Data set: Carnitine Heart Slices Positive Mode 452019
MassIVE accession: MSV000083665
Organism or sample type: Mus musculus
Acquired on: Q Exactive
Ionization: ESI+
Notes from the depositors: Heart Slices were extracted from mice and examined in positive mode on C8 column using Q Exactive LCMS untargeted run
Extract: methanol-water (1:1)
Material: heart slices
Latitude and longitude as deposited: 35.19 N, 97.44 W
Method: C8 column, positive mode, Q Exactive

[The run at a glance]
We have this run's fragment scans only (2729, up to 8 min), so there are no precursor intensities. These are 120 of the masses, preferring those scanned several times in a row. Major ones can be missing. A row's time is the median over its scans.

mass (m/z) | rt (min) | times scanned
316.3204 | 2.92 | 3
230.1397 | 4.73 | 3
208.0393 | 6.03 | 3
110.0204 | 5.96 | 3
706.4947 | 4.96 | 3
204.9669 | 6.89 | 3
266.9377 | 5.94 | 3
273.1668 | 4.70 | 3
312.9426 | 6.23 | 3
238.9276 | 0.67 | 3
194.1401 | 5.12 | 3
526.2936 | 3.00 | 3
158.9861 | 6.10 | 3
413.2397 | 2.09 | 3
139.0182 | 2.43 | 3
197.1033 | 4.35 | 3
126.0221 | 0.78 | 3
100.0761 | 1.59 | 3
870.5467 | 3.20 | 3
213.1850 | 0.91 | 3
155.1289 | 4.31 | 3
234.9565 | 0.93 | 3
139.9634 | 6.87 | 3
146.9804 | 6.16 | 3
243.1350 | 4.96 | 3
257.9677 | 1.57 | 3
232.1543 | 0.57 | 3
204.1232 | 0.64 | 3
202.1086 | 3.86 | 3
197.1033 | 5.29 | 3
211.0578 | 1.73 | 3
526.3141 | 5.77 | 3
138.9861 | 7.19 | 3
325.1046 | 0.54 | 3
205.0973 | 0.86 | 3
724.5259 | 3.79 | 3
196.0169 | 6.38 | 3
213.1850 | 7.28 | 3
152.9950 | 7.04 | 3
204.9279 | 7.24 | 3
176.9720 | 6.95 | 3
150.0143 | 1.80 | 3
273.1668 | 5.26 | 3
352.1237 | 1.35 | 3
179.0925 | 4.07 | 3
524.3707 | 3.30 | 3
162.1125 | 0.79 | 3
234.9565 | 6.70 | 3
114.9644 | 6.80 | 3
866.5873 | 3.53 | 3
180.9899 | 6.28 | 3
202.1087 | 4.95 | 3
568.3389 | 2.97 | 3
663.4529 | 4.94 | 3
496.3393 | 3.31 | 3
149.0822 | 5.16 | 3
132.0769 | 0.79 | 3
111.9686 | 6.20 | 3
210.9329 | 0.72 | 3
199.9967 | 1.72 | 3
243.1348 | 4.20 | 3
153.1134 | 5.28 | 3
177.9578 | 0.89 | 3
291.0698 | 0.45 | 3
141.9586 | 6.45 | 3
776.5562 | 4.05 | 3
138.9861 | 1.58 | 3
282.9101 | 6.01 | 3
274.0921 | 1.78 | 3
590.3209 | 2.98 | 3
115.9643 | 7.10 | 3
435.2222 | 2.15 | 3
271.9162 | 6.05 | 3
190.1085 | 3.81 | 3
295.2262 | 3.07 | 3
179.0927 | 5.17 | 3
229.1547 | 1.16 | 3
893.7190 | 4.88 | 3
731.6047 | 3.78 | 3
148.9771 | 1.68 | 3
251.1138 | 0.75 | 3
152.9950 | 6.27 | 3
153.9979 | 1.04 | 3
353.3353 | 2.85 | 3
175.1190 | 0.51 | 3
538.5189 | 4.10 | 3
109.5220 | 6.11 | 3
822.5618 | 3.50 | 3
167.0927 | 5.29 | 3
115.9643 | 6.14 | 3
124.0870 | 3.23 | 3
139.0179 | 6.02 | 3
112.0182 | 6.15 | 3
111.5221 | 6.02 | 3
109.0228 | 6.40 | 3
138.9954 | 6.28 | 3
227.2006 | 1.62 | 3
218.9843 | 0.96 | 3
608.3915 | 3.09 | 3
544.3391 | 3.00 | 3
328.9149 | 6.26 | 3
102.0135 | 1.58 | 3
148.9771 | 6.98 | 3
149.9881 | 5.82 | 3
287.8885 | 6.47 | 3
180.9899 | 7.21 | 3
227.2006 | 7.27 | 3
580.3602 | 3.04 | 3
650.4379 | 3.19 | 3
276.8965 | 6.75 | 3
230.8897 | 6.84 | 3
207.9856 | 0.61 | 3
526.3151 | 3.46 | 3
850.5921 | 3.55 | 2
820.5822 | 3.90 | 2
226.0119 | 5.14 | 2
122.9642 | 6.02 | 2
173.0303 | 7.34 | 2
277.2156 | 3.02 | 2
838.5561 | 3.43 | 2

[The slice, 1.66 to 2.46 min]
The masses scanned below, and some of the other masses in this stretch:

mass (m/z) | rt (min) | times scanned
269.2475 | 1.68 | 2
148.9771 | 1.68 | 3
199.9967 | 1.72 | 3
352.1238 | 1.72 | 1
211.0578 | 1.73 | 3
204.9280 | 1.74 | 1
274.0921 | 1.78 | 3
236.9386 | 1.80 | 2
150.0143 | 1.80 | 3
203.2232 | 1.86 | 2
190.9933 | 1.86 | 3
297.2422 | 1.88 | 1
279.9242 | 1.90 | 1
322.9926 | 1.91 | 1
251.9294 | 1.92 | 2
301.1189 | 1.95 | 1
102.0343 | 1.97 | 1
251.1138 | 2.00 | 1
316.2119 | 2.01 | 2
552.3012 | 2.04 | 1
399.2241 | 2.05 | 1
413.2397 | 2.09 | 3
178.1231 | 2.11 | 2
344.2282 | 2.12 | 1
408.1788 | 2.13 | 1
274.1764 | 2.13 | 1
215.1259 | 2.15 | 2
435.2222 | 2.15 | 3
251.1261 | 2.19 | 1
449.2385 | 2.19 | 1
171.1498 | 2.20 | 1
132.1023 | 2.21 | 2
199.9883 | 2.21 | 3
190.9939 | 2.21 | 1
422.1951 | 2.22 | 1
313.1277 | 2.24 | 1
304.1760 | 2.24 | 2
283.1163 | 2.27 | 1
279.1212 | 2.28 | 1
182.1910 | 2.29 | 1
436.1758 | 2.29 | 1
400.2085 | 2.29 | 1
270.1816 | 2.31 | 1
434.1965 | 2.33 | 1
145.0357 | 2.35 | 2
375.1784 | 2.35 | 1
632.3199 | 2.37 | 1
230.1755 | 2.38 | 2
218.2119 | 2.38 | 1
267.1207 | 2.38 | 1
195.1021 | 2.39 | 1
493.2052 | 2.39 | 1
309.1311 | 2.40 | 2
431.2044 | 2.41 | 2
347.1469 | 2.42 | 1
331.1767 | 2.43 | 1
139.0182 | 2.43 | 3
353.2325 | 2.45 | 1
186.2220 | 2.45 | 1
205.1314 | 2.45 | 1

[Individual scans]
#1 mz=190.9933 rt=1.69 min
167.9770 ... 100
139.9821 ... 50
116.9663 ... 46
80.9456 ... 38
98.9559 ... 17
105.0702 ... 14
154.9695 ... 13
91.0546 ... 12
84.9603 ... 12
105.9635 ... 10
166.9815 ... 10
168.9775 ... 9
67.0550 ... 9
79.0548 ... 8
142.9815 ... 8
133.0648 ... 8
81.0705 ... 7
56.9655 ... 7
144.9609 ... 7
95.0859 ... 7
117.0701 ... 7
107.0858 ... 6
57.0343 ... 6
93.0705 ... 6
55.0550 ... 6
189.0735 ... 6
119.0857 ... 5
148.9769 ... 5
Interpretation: Likely inorganic or metal-containing ion. Estimated probability 0.80.

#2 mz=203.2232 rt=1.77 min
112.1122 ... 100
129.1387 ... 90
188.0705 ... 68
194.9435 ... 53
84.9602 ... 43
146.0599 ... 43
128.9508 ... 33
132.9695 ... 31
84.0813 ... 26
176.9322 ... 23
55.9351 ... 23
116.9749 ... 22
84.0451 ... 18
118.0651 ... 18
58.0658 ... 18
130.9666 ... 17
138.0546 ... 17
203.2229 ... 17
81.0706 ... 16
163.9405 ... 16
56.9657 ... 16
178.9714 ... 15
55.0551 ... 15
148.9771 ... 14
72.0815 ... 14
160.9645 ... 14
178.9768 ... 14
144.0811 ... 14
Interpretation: The ion is C10H27N4+. Much of the strong signal is not assigned to this ion.

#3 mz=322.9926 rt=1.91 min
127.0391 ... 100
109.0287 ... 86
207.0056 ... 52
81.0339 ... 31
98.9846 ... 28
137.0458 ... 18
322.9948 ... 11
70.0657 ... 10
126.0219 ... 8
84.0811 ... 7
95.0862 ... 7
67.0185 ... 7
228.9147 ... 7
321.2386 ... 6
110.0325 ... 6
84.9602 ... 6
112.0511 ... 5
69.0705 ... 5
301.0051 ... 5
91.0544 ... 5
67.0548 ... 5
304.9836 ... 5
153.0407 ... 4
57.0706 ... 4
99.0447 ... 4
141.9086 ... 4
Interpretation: Fragments with one fitting formula: 109.0287 C6H5O2+, 95.0862 C7H11+, 91.0544 C7H7+, 84.0811 C5H10N+, 81.0339 C5H5O+, 70.0657 C4H8N+, 69.0705 C5H9+, 67.0185 C4H3O+. No formula scored well. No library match.

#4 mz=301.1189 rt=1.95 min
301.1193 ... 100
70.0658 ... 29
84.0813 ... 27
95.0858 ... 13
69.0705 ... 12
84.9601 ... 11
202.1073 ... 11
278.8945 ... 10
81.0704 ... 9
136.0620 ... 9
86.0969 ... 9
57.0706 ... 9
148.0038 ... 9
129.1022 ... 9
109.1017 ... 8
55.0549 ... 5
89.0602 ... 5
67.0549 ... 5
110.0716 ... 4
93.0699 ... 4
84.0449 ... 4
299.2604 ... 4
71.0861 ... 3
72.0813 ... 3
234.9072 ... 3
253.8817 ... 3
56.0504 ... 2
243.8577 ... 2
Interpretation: Fragments with one fitting formula: 110.0716 C5H8N3+, 109.1017 C8H13+, 95.0858 C7H11+, 93.0699 C7H9+, 89.0602 C4H9O2+, 86.0969 C5H12N+, 84.0813 C5H10N+, 84.0449 C4H6NO+, 81.0704 C6H9+, 72.0813 C4H10N+, 71.0861 C5H11+, 70.0658 C4H8N+, 69.0705 C5H9+, 67.0549 C5H7+, 57.0706 C4H9+, 56.0504 C3H6N+, 55.0549 C4H7+. Often a marker: 110.0716 (histidine immonium), 89.0602 (polyethylene glycol unit), 86.0969 (leucine or isoleucine immonium); isomers are possible. No formula scored well. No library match.

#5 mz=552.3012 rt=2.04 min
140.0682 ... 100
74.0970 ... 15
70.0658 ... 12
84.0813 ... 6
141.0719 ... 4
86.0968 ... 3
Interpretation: Fragments with one fitting formula: 84.0813 C5H10N+, 74.0970 C4H12N+, 70.0658 C4H8N+. No formula scored well. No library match.

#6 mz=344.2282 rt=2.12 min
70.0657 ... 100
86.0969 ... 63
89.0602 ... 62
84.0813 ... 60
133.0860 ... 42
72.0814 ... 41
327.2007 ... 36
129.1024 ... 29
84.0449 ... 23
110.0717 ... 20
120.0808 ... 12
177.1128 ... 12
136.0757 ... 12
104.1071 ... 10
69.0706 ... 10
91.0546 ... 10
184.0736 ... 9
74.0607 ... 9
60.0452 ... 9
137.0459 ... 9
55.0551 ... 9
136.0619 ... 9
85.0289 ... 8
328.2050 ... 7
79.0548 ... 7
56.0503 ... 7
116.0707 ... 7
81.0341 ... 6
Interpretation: The ion is C14H34NO8+. A better scan would help confirm this. Estimated probability 0.92.
Assigned peaks: 327.2007 C14H31O8+ (loss of NH3) | 177.1128 C8H17O4+ | 133.0860 C6H13O3+ | 91.0546 C7H7+ | 89.0602 C4H9O2+ | 85.0289 C4H5O2+ | 81.0341 C5H5O+ | 79.0548 C6H7+ | 69.0706 C5H9+ | 55.0551 C4H7+

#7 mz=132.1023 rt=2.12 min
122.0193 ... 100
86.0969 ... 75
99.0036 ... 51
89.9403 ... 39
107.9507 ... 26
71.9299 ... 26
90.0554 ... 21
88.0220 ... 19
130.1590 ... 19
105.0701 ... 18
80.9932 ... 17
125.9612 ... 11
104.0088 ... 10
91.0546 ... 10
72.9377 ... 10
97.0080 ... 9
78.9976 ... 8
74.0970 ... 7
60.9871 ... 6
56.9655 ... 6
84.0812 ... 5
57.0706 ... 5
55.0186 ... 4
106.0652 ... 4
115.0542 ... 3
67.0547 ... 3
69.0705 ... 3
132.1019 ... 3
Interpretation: Likely formula C6H13NO2 ([M+H]+, ion C6H14NO2+). Much of the strong signal is not assigned to this ion.

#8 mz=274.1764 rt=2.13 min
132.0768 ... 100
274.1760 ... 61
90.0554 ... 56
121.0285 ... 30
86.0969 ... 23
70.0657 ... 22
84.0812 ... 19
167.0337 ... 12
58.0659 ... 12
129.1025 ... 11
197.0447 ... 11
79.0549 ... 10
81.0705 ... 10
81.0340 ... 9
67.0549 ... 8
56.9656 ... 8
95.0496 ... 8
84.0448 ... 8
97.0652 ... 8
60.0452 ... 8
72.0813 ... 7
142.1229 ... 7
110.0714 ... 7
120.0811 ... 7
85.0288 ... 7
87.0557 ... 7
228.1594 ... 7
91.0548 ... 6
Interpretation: Fragments with one fitting formula: 142.1229 C8H16NO+, 129.1025 C6H13N2O+, 120.0811 C8H10N+, 110.0714 C5H8N3+, 97.0652 C6H9O+, 95.0496 C6H7O+, 91.0548 C7H7+, 90.0554 C3H8NO2+, 87.0557 C3H7N2O+, 86.0969 C5H12N+, 85.0288 C4H5O2+, 84.0812 C5H10N+, 84.0448 C4H6NO+, 81.0705 C6H9+, 81.0340 C5H5O+, 79.0549 C6H7+, 72.0813 C4H10N+, 70.0657 C4H8N+, 67.0549 C5H7+, 60.0452 C2H6NO+, 58.0659 C3H8N+. Often a marker: 86.0969 (leucine or isoleucine immonium), 84.0812 (lysine or pipecolate immonium), 70.0657 (proline immonium); isomers are possible. No formula scored well. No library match.

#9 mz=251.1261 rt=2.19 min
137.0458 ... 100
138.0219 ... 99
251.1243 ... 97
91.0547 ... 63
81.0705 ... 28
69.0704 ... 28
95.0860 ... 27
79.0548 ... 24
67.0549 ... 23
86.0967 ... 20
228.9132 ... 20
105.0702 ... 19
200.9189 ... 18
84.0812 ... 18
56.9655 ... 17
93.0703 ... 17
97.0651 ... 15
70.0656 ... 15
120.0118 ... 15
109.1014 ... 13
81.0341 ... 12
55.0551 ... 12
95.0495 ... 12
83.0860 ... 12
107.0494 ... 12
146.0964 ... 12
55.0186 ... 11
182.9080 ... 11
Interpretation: Fragments with one fitting formula: 146.0964 C10H12N+, 109.1014 C8H13+, 107.0494 C7H7O+, 97.0651 C6H9O+, 95.0860 C7H11+, 95.0495 C6H7O+, 93.0703 C7H9+, 86.0967 C5H12N+, 84.0812 C5H10N+, 83.0860 C6H11+, 81.0705 C6H9+, 81.0341 C5H5O+, 79.0548 C6H7+, 70.0656 C4H8N+, 69.0704 C5H9+, 67.0549 C5H7+, 55.0551 C4H7+, 55.0186 C3H3O+. Often a marker: 86.0967 (leucine or isoleucine immonium), 84.0812 (lysine or pipecolate immonium); isomers are possible. No formula scored well. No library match.

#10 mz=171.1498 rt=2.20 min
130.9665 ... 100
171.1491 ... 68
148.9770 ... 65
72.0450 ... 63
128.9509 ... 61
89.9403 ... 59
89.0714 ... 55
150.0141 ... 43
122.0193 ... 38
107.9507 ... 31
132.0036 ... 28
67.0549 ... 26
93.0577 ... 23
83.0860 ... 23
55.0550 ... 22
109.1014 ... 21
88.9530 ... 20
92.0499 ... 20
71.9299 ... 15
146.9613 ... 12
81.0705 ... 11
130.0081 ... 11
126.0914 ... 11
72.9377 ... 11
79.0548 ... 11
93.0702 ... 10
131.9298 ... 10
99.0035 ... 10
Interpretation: Best ion formula, uncertain: C9H19N2O+. A better scan would help confirm this.

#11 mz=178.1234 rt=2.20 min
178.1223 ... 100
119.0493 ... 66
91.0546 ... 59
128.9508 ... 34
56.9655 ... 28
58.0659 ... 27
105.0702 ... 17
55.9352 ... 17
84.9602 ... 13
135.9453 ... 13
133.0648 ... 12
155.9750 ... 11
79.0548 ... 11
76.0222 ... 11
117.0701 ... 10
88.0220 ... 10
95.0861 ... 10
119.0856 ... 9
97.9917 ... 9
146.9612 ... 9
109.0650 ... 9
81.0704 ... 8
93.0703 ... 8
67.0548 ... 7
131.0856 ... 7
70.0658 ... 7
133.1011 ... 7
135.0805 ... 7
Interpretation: Best ion formula, uncertain: C11H16NO+. A better scan would help confirm this. Estimated probability 0.88.
Assigned peaks: 178.1223 precursor | 135.0805 C9H11O+ (loss of C2H5N) | 133.1011 C10H13+ (loss of CH3NO) | 133.0648 C9H9O+ (loss of C2H7N) | 131.0856 C10H11+ (loss of CH5NO) | 119.0856 C9H11+ (loss of C2H5NO) | 119.0493 C8H7O+ (loss of C3H9N) | 117.0701 C9H9+ (loss of C2H7NO) | 109.0650 C7H9O+ (loss of C4H7N) | 105.0702 C8H9+ (loss of C3H7NO) | 95.0861 C7H11+ (loss of C4H5NO) | 93.0703 C7H9+ (loss of C4H7NO) | 91.0546 C7H7+ (loss of C4H9NO) | 81.0704 C6H9+ (loss of C5H7NO) | 79.0548 C6H7+ (loss of C5H9NO) | 70.0658 C4H8N+ | 67.0548 C5H7+ | 58.0659 C3H8N+

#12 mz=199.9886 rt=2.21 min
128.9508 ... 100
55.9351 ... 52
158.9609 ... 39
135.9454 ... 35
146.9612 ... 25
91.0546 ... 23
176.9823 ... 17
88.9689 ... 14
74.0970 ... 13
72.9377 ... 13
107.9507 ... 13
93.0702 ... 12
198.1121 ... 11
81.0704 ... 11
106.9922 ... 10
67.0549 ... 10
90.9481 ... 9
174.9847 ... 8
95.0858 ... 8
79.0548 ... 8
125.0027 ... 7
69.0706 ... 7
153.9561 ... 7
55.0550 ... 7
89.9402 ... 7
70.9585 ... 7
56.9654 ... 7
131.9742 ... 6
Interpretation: Likely inorganic or metal-containing ion. Estimated probability 0.80.

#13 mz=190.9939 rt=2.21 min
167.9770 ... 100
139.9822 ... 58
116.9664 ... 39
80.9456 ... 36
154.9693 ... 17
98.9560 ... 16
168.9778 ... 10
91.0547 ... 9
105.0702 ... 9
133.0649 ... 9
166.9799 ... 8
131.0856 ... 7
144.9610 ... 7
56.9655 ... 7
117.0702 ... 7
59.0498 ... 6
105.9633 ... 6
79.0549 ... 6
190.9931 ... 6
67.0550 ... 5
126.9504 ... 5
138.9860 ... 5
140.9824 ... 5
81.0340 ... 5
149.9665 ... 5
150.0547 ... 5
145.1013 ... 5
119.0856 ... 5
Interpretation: Likely inorganic or metal-containing ion. Estimated probability 0.80.

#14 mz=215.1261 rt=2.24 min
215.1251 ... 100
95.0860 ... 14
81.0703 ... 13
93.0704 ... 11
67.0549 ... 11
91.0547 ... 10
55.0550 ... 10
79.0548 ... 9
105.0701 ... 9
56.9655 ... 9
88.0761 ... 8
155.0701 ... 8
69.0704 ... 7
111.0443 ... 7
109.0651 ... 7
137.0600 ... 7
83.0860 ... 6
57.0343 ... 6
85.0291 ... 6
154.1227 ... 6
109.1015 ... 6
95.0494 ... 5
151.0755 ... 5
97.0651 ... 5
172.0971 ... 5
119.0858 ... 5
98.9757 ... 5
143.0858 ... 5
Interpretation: Fragments with one fitting formula: 111.0443 C6H7O2+, 109.1015 C8H13+, 109.0651 C7H9O+, 95.0494 C6H7O+. No formula scored well. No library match.

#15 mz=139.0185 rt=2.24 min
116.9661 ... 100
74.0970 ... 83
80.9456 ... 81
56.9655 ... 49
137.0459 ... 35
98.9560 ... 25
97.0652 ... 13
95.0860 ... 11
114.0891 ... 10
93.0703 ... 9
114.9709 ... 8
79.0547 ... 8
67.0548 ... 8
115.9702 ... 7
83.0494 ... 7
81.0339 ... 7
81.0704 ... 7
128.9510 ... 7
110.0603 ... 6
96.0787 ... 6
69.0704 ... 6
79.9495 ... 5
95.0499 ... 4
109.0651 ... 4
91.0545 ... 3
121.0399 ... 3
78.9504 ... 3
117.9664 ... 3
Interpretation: Likely inorganic or metal-containing ion. Estimated probability 0.80.

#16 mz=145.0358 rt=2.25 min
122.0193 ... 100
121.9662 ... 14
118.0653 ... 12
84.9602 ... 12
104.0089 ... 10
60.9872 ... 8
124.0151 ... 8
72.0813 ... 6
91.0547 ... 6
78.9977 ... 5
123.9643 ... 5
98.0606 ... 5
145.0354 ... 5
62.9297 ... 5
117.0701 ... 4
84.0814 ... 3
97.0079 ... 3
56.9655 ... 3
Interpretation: No formula scored well. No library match.

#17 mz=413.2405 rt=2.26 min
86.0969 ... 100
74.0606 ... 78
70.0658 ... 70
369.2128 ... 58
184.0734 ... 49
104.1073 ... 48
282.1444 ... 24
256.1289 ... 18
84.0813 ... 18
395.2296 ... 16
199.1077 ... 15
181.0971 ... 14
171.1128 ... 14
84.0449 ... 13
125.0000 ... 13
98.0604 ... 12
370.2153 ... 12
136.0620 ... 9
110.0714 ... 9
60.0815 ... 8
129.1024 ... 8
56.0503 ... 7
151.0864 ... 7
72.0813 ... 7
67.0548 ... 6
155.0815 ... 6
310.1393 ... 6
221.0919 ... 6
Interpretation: Fragments with one fitting formula: 136.0620 C5H6N5+, 129.1024 C6H13N2O+, 110.0714 C5H8N3+, 104.1073 C5H14NO+, 98.0604 C5H8NO+, 86.0969 C5H12N+, 84.0813 C5H10N+, 84.0449 C4H6NO+, 74.0606 C3H8NO+, 72.0813 C4H10N+, 70.0658 C4H8N+, 67.0548 C5H7+, 60.0815 C3H10N+, 56.0503 C3H6N+. Often a marker: 104.1073 (choline), 84.0813 (lysine or pipecolate immonium), 70.0658 (proline immonium); isomers are possible. No formula scored well. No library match.

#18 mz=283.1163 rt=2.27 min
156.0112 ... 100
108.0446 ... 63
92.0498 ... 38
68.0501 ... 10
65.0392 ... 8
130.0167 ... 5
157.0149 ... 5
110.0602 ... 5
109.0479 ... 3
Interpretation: Fragments with one fitting formula: 108.0446 C6H6NO+, 92.0498 C6H6N+, 68.0501 C4H6N+, 65.0392 C5H5+. No formula scored well. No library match.

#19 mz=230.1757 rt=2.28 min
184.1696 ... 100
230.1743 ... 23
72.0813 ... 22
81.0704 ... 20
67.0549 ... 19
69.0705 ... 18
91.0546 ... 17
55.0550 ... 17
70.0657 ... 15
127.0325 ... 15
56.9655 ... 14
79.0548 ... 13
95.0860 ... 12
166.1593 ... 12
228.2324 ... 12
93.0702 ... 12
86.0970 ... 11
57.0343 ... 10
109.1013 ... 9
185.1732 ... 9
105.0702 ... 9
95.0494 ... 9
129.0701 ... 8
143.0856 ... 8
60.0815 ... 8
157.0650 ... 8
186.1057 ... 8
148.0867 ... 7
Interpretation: Likely formula C12H23NO3 ([M+H]+, ion C12H24NO3+). Estimated probability 0.78.
Assigned peaks: 230.1743 precursor | 184.1696 C11H22NO+ (loss of CH2O2) | 166.1593 C11H20N+ (loss of CH2O2 + H2O) | 109.1013 C8H13+ | 105.0702 C8H9+ | 95.0860 C7H11+ | 95.0494 C6H7O+ | 93.0702 C7H9+ | 91.0546 C7H7+ | 86.0970 C5H12N+ | 81.0704 C6H9+ | 79.0548 C6H7+ | 72.0813 C4H10N+ | 70.0657 C4H8N+ | 69.0705 C5H9+ | 67.0549 C5H7+ | 60.0815 C3H10N+ | 57.0343 C3H5O+ | 55.0550 C4H7+

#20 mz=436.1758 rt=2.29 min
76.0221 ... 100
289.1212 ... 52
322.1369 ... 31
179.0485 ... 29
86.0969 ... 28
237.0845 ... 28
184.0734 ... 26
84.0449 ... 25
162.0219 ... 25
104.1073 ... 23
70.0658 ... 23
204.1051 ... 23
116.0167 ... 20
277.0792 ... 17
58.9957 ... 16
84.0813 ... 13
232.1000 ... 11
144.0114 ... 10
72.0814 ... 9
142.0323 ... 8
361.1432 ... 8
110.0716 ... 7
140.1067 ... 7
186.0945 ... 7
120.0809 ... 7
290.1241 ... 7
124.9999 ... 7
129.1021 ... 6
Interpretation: Best ion formula, uncertain: C17H30N3O8S+. Estimated probability 0.65.
Possible structures for C17H29N3O8S [M+H]+ (probability): CCCC(O)C(CC=O)SCC(NC(=O)CCC(N)C(=O)O)C(=O)NCC(=O)O: 0.18 | CCCCC(O)CC(=O)NC(CCC(=O)NC(CS)C(=O)NCC(=O)O)C(=O)O (in silico): 0.03 | something else: 0.79
Assigned peaks: 361.1432 C15H25N2O6S+ (loss of C2H5NO2) | 289.1212 C12H21N2O4S+ | 277.0792 C10H15NO8+• | 204.1051 C9H18NO2S+ | 186.0945 C9H16NOS+ | 179.0485 C5H11N2O3S+ | 162.0219 C5H8NO3S+ | 144.0114 C5H6NO2S+ | 142.0323 C6H8NOS+ | 140.1067 C8H14NO+ | 129.1021 C6H13N2O+ | 120.0809 C8H10N+ | 116.0167 C4H6NOS+ | 110.0716 C5H8N3+ | 104.1073 C5H14NO+ | 86.0969 C5H12N+ | 84.0813 C5H10N+ | 84.0449 C4H6NO+ | 76.0221 C2H6NS+ | 72.0814 C4H10N+ | 70.0658 C4H8N+ | 58.9957 C2H3S+

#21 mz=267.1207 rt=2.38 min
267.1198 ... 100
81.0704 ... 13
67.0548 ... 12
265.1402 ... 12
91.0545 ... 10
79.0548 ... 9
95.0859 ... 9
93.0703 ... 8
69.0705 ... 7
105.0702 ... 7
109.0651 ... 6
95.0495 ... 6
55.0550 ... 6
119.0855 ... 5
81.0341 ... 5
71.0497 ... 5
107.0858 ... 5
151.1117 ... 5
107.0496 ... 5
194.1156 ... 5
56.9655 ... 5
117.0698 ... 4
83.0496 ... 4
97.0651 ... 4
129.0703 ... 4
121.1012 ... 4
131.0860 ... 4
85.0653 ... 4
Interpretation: Fragments with one fitting formula: 131.0860 C10H11+, 129.0703 C10H9+, 121.1012 C9H13+, 117.0698 C9H9+, 109.0651 C7H9O+, 107.0858 C8H11+, 105.0702 C8H9+, 97.0651 C6H9O+, 95.0859 C7H11+, 95.0495 C6H7O+, 93.0703 C7H9+, 91.0545 C7H7+, 85.0653 C5H9O+, 83.0496 C5H7O+, 81.0704 C6H9+, 81.0341 C5H5O+, 79.0548 C6H7+, 71.0497 C4H7O+, 69.0705 C5H9+, 67.0548 C5H7+, 55.0550 C4H7+. Often a marker: 91.0545 (benzyl or tropylium); isomers are possible. No formula scored well. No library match.

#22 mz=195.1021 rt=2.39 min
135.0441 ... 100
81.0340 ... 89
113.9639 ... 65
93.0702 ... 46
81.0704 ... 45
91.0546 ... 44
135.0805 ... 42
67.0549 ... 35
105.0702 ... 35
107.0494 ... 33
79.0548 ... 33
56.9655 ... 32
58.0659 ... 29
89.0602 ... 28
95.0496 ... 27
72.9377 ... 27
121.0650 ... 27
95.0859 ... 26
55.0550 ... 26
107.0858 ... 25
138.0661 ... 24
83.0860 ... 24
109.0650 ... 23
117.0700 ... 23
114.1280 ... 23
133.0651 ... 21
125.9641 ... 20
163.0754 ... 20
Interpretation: Best ion formula, uncertain: C11H15O3+. Estimated probability 0.56.
Assigned peaks: 163.0754 C10H11O2+ (loss of CH4O) | 135.0805 C9H11O+ (loss of C2H4O2) | 135.0441 C8H7O2+ (loss of C3H8O) | 133.0651 C9H9O+ (loss of C2H6O2) | 121.0650 C8H9O+ (loss of C3H6O2) | 117.0700 C9H9+ (loss of C2H6O3) | 109.0650 C7H9O+ (loss of C4H6O2) | 107.0858 C8H11+ (loss of C3H4O3) | 107.0494 C7H7O+ (loss of C4H8O2) | 105.0702 C8H9+ (loss of C3H6O3) | 95.0859 C7H11+ | 95.0496 C6H7O+ | 93.0702 C7H9+ | 91.0546 C7H7+ | 83.0860 C6H11+ | 81.0704 C6H9+ | 81.0340 C5H5O+ | 79.0548 C6H7+ | 67.0549 C5H7+ | 55.0550 C4H7+

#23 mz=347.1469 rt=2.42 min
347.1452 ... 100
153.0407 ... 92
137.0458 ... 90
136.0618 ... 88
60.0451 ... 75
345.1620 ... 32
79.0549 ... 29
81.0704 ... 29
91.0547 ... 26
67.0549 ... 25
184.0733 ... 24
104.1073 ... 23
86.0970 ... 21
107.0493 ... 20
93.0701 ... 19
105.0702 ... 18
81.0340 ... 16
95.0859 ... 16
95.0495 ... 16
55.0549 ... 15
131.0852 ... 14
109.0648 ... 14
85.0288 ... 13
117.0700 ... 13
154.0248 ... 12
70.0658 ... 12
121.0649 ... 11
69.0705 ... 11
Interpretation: Fragments with one fitting formula: 131.0852 C10H11+, 117.0700 C9H9+, 107.0493 C7H7O+, 105.0702 C8H9+, 104.1073 C5H14NO+, 95.0859 C7H11+, 95.0495 C6H7O+, 93.0701 C7H9+, 91.0547 C7H7+, 86.0970 C5H12N+, 85.0288 C4H5O2+, 81.0704 C6H9+, 81.0340 C5H5O+, 79.0549 C6H7+, 70.0658 C4H8N+, 69.0705 C5H9+, 67.0549 C5H7+, 60.0451 C2H6NO+, 55.0549 C4H7+. Often a marker: 104.1073 (choline), 91.0547 (benzyl or tropylium); isomers are possible. No formula scored well. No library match.

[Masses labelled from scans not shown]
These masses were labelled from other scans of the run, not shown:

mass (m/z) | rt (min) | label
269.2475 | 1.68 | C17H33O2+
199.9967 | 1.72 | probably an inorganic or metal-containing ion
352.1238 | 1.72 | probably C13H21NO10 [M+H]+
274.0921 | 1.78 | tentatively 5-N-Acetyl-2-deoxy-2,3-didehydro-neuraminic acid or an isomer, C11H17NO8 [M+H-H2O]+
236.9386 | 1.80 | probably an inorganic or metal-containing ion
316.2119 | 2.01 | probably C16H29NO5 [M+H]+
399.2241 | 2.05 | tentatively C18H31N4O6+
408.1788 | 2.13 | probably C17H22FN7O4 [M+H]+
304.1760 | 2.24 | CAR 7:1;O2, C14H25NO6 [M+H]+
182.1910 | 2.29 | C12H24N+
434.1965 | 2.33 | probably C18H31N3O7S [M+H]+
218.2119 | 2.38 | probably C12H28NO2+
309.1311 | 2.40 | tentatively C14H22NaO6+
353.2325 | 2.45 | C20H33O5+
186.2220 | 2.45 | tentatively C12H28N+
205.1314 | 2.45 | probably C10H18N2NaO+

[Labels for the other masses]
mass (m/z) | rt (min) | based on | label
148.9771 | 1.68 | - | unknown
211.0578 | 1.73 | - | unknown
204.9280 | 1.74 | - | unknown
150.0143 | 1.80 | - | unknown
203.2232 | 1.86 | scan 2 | probably C10H27N4+ (the spectrum may be mixed)
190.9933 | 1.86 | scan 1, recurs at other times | probably an inorganic or metal-containing ion (perhaps background, or a peak's tail)
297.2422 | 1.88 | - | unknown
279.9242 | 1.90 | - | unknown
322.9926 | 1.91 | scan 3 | unknown
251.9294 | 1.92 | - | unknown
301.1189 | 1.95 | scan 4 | unknown
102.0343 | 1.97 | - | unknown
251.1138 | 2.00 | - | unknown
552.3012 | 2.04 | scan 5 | unknown
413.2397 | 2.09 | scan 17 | unknown
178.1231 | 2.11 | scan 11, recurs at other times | tentatively C11H16NO+ (perhaps background, or a peak's tail)
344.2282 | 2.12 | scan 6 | probably C14H34NO8+
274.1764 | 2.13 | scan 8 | unknown
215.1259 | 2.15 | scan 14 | unknown
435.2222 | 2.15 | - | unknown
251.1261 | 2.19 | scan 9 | unknown
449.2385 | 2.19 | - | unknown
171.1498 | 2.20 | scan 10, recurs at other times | tentatively C9H19N2O+ (perhaps background, or a peak's tail)
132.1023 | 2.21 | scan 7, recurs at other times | probably C6H13NO2 [M+H]+ (the spectrum may be mixed) (perhaps background, or a peak's tail)
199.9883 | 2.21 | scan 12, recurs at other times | probably an inorganic or metal-containing ion (perhaps background, or a peak's tail)
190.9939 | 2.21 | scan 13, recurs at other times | probably an inorganic or metal-containing ion (perhaps background, or a peak's tail)
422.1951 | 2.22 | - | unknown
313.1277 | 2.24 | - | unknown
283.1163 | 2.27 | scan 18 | unknown
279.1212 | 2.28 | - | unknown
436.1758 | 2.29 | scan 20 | tentatively C17H30N3O8S+
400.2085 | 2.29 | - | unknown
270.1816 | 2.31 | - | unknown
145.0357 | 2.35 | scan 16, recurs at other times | unknown (perhaps background, or a peak's tail)
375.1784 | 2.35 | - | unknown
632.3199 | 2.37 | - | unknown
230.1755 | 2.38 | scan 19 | probably C12H23NO3 [M+H]+
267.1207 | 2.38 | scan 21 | unknown
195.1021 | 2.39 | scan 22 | tentatively C11H15O3+
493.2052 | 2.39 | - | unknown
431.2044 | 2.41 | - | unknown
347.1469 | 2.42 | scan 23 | unknown
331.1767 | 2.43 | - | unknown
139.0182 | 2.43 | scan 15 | probably an inorganic or metal-containing ion